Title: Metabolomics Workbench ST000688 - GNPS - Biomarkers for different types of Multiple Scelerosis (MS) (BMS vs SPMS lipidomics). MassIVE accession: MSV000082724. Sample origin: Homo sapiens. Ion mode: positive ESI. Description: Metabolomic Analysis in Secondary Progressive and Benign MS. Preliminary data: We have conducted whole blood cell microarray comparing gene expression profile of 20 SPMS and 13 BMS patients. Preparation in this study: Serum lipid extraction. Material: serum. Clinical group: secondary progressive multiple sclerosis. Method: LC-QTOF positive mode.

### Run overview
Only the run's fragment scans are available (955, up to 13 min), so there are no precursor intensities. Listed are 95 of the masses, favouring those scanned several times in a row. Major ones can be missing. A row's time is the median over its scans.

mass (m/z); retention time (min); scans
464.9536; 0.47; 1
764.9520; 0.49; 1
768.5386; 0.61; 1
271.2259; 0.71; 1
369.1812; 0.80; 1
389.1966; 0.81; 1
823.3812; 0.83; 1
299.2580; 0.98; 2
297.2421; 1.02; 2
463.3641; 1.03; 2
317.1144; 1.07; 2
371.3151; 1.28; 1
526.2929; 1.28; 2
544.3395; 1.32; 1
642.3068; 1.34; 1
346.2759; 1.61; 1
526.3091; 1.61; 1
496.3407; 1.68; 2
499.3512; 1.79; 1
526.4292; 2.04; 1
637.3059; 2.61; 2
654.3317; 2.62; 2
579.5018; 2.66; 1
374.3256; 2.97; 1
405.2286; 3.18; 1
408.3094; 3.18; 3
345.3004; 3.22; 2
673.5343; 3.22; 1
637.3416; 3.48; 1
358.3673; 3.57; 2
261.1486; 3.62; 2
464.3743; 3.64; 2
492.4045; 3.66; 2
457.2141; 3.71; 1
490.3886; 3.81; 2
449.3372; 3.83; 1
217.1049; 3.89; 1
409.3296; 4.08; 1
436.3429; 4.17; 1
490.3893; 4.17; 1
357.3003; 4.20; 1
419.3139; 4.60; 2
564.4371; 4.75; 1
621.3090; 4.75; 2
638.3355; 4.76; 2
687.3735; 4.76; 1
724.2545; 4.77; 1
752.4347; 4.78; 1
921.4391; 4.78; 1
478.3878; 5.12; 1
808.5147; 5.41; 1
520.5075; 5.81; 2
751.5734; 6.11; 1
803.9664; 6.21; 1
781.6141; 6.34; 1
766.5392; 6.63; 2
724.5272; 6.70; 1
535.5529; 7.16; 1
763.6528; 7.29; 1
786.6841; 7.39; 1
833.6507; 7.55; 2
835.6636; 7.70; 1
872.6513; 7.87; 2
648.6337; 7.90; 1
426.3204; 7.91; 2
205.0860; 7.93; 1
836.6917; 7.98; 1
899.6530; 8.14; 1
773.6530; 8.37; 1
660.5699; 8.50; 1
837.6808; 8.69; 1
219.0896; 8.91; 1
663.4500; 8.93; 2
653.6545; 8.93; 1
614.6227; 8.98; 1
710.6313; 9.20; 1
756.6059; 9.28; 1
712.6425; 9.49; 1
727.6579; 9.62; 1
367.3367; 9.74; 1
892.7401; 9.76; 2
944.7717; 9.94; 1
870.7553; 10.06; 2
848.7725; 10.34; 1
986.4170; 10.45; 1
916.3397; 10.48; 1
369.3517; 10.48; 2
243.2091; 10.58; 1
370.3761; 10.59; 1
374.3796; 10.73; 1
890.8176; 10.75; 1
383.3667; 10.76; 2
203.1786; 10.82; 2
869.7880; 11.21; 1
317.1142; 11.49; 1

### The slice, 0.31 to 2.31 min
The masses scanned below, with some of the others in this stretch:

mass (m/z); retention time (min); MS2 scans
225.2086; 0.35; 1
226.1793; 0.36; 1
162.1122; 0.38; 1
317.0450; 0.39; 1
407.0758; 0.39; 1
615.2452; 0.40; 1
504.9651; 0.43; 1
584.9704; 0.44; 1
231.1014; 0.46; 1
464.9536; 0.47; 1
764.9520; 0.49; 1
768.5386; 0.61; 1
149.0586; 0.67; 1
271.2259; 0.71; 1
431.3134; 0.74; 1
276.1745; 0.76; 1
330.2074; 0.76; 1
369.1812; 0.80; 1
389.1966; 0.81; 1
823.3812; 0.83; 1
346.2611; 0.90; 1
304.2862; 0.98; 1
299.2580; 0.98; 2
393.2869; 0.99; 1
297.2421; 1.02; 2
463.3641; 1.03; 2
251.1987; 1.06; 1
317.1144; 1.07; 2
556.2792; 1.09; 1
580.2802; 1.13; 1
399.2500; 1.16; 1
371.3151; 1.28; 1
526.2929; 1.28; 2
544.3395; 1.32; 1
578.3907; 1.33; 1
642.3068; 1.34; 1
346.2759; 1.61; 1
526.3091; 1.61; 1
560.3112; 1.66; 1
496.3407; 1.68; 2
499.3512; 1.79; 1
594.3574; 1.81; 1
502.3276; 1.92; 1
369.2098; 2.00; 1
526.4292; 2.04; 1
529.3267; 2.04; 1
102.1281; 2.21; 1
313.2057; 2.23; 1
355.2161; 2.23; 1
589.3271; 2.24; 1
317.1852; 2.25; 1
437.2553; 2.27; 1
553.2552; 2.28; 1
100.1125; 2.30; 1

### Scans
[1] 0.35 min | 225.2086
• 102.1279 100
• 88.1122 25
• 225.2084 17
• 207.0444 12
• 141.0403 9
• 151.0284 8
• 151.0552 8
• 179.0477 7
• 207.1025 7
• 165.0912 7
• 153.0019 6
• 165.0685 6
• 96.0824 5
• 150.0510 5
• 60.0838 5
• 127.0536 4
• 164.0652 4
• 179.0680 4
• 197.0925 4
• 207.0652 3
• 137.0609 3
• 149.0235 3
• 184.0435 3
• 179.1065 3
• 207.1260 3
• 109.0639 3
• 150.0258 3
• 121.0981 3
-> Ion formula probably C12H25N4+. The call may need more than this one scan.
Chance of each structure for C12H24N4 [M+H]+:
CC1CC2NC(C)NC3NC(C)CC(N1)C23: 8%
5,12-dimethyl-1,4,8,11-tetrazacyclotetradeca-4,11-diene, CC1=NCCNCCC(C)=NCCNCC1: 6%
not listed: 86%

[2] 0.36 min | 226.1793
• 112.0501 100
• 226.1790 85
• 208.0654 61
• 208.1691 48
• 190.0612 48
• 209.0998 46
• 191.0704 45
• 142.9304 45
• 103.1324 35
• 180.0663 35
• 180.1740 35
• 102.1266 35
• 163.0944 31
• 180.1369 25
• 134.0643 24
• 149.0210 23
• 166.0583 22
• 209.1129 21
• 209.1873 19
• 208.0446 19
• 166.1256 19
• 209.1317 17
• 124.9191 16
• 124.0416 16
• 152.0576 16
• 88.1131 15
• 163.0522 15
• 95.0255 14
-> Fragment formulas: 208.1691 C13H22NO+, 180.1740 C12H22N+, 180.1369 C11H18NO+, 102.1266 C6H16N+. Ion formula probably C13H24NO2+. Some main peaks are unassigned, so the spectrum may be mixed.

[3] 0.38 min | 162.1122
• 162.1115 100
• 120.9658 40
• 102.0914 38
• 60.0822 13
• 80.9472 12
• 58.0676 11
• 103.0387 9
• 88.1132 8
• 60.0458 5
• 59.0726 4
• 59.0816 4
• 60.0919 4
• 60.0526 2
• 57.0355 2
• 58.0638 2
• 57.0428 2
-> Fragments: 103.0387 C4H7O3+, 102.0914 C5H12NO+. Composition C7H16NO3+; not identified further.

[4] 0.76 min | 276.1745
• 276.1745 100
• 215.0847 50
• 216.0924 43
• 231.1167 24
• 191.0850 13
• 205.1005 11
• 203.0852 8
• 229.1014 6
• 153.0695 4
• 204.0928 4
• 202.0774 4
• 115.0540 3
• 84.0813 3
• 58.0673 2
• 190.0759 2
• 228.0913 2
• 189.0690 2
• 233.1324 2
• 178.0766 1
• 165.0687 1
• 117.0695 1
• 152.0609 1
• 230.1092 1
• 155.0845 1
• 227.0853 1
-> Assigned ions: 231.1167 C18H15+, 205.1005 C16H13+, 203.0852 C16H11+, 191.0850 C15H11+. Composition C20H22N+; not identified further. Class: Dibenzocycloheptenes.

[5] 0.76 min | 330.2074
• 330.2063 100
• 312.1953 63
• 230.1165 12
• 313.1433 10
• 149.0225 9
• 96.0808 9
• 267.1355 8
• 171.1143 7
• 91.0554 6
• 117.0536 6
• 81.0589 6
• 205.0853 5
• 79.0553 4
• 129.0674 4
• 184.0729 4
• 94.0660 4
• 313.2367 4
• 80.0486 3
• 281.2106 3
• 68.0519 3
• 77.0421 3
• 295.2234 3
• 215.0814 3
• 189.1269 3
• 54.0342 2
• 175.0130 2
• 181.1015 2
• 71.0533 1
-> Fragments: 312.1953 C20H26NO2+, 230.1165 C14H16NO2+, 149.0225 C8H5O3+, 96.0808 C6H10N+. Likely formula C20H27NO3 ([M+H]+, ion C20H28NO3+).
Chance of each structure for C20H27NO3 [M+H]+:
N-desethyloxybutynin, CCNCC#CCOC(=O)C(O)(c1ccccc1)C1CCCCC1: 44%
Hetisine, C=C1CC23CC4C5C6(C)CC(O)CC57C(C2C(O)C1C(O)C37)N4C6: 4%
not listed: 52%

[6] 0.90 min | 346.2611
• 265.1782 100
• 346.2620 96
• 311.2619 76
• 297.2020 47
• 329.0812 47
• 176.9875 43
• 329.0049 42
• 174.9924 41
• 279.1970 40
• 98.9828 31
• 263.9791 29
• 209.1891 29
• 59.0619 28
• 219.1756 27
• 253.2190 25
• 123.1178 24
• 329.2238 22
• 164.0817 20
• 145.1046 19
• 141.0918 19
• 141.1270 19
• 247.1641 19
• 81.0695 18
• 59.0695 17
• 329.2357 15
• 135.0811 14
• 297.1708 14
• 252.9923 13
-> Losses from the precursor: NH3 to 329.2357. By mass alone: 141.0918 C8H13O2+, 135.0811 C9H11O+, 123.1178 C9H15+, 81.0695 C6H9+.

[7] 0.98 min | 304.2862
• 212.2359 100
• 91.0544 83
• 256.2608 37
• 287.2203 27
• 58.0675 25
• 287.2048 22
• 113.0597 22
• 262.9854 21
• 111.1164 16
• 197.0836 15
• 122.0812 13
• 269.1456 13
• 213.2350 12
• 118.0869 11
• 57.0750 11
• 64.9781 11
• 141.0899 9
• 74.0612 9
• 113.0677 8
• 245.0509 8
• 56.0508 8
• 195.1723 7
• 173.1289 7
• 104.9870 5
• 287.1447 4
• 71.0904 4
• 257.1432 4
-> By mass alone: 122.0812 C4H12NO3+, 118.0869 C5H12NO2+, 91.0544 C7H7+.

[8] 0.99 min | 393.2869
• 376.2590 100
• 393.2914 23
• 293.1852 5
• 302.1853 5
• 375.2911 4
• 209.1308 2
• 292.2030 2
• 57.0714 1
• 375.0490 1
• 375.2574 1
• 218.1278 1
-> Fragments: 376.2590 C21H34N3O3+, 293.1852 C16H25N2O3+. Tentatively CC(C)(C)C(=O)Nc1cc(NC(=O)C(C)(C)C)cc(NC(=O)C(C)(C)C)c1 (C21H33N3O3, [M+NH4]+). Class: Benzene and substituted derivatives.
Chance of each structure for C21H33N3O3 [M+NH4]+:
CC(C)(C)C(=O)Nc1cc(NC(=O)C(C)(C)C)cc(NC(=O)C(C)(C)C)c1: 64%
N-[3,5-bis(2-methylbutanoylamino)phenyl]-2-methylbutanamide, CCC(C)C(=O)Nc1cc(NC(=O)C(C)CC)cc(NC(=O)C(C)CC)c1: 5%
not listed: 31%

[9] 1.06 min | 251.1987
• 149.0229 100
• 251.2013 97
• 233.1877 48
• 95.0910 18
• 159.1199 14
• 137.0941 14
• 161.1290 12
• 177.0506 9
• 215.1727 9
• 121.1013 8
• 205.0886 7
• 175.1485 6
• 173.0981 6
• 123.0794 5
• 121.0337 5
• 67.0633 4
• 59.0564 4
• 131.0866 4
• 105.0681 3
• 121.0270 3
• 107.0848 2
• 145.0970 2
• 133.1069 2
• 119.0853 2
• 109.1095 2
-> Ion formula probably C16H27O2+. The call may need more than this one scan.

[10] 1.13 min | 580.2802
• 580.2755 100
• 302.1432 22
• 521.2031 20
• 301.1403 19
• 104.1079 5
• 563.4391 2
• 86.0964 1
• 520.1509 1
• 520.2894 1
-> A weak lead: LPC 20:5, C28H48NO7P, [M+K]+. Another ion of the same compound would help confirm this.

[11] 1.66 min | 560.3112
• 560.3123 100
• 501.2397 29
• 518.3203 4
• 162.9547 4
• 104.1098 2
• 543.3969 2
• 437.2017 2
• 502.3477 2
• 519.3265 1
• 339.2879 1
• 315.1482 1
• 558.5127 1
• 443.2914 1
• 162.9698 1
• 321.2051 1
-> Tentative formulas, best first: C26H52KNO7P+ 0.31. Losses from the precursor: C3H9N to 501.2397.

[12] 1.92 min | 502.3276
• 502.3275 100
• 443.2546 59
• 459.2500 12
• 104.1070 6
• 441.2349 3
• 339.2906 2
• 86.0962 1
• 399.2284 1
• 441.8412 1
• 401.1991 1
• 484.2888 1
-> Assigned product ions: 443.2546 C21H41NaO6P+, 104.1070 C5H14NO+. Likely the lipid LPC O-16:1 (C24H50NO6P, [M+Na]+).

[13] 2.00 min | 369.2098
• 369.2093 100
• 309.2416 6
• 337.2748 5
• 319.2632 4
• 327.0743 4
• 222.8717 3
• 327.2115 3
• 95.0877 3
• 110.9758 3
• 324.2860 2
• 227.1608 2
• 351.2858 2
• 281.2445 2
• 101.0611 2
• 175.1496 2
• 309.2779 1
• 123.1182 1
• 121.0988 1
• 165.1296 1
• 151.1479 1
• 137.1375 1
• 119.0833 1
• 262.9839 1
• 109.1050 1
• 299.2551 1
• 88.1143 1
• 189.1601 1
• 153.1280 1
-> Peaks explained: 309.2416 C19H33O3+, 153.1280 C10H17O+, 151.1479 C11H19+. Ion formula probably C20H33O4S+.

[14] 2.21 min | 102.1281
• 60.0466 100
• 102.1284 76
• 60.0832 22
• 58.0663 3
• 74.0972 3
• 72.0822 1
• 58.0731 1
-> Ion formula probably C6H16N+.

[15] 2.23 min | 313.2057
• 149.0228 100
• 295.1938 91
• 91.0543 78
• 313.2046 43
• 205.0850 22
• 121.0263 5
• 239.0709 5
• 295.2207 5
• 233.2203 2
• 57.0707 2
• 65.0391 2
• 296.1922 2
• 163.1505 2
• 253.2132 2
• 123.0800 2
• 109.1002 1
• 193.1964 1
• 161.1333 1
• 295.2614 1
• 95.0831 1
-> Losses from the precursor: H2O to 295.1938. By mass alone: 91.0543 C7H7+.

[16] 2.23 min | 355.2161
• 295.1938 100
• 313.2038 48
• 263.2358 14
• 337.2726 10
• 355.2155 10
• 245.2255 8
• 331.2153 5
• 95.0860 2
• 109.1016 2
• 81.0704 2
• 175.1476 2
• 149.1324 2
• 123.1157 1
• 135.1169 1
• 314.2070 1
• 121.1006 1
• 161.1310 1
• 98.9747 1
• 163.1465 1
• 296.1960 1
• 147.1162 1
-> Losses from the precursor: C2H2O to 313.2038, C2H4O2 to 295.1938.

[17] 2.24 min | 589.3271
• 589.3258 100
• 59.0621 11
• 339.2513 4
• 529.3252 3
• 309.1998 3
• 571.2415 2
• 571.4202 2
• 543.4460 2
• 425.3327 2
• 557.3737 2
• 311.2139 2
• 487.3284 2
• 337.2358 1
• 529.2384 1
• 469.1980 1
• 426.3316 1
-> Ion formula probably C35H45N2O6+. Another ion of the same compound would help confirm this.

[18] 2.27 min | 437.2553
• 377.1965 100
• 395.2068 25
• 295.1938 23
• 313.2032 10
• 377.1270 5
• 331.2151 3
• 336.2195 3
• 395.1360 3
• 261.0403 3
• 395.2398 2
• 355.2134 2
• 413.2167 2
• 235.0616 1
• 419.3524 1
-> Fragment formulas: 395.2068 C22H27N4O3+, 377.1965 C22H25N4O2+. Ion formula probably C25H33N4O3+.

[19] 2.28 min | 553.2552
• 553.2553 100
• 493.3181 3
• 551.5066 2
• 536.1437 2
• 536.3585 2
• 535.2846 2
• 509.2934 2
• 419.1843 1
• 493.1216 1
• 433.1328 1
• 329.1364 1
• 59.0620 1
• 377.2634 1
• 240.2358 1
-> Ion formula probably C33H38NaO6+. Another ion of the same compound would help confirm this.

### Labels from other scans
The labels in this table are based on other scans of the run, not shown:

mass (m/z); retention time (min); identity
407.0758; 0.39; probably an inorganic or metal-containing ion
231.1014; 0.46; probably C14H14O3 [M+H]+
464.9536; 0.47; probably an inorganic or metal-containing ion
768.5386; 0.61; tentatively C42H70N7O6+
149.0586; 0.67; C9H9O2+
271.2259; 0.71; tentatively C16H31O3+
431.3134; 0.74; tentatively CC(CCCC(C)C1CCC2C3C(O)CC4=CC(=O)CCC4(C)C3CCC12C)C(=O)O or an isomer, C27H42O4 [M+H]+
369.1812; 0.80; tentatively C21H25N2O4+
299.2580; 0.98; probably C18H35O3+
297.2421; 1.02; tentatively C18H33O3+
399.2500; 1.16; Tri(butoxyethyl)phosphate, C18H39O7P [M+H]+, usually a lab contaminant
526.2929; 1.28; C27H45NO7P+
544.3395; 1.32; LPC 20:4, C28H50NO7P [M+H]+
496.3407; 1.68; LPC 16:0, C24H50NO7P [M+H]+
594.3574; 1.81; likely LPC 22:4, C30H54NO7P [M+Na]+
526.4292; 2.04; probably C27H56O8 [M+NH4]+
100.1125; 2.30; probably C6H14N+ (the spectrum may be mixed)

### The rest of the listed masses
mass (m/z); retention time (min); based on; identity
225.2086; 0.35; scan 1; tentatively C12H25N4+
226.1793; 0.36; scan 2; tentatively C13H24NO2+ (the spectrum may be mixed)
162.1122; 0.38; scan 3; probably C7H16NO3+
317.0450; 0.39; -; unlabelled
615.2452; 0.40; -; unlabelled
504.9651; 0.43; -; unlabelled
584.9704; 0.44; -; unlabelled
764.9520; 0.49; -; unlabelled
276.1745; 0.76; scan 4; C20H22N+
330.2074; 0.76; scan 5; probably C20H27NO3 [M+H]+
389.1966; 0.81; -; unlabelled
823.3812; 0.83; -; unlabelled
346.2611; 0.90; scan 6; unlabelled
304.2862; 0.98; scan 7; unlabelled
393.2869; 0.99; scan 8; tentatively CC(C)(C)C(=O)Nc1cc(NC(=O)C(C)(C)C)cc(NC(=O)C(C)(C)C)c1, C21H33N3O3 [M+NH4]+, usually a lab contaminant
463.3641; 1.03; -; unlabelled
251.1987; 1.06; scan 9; tentatively C16H27O2+
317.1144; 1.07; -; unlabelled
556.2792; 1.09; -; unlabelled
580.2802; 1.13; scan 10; tentatively LPC 20:5, C28H48NO7P [M+K]+
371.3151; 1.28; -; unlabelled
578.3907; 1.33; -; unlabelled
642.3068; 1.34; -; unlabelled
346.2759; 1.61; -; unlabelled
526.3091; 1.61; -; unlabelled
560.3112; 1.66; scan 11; unlabelled
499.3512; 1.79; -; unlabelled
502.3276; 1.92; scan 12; likely LPC O-16:1, C24H50NO6P [M+Na]+
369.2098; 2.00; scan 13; tentatively C20H33O4S+
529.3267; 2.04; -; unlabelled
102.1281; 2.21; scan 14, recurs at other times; tentatively C6H16N+ (perhaps background, or a peak's tail)
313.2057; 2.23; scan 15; unlabelled
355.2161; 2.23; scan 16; unlabelled
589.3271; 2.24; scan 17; tentatively C35H45N2O6+
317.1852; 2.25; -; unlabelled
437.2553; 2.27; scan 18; tentatively C25H33N4O3+
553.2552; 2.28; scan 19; tentatively C33H38NaO6+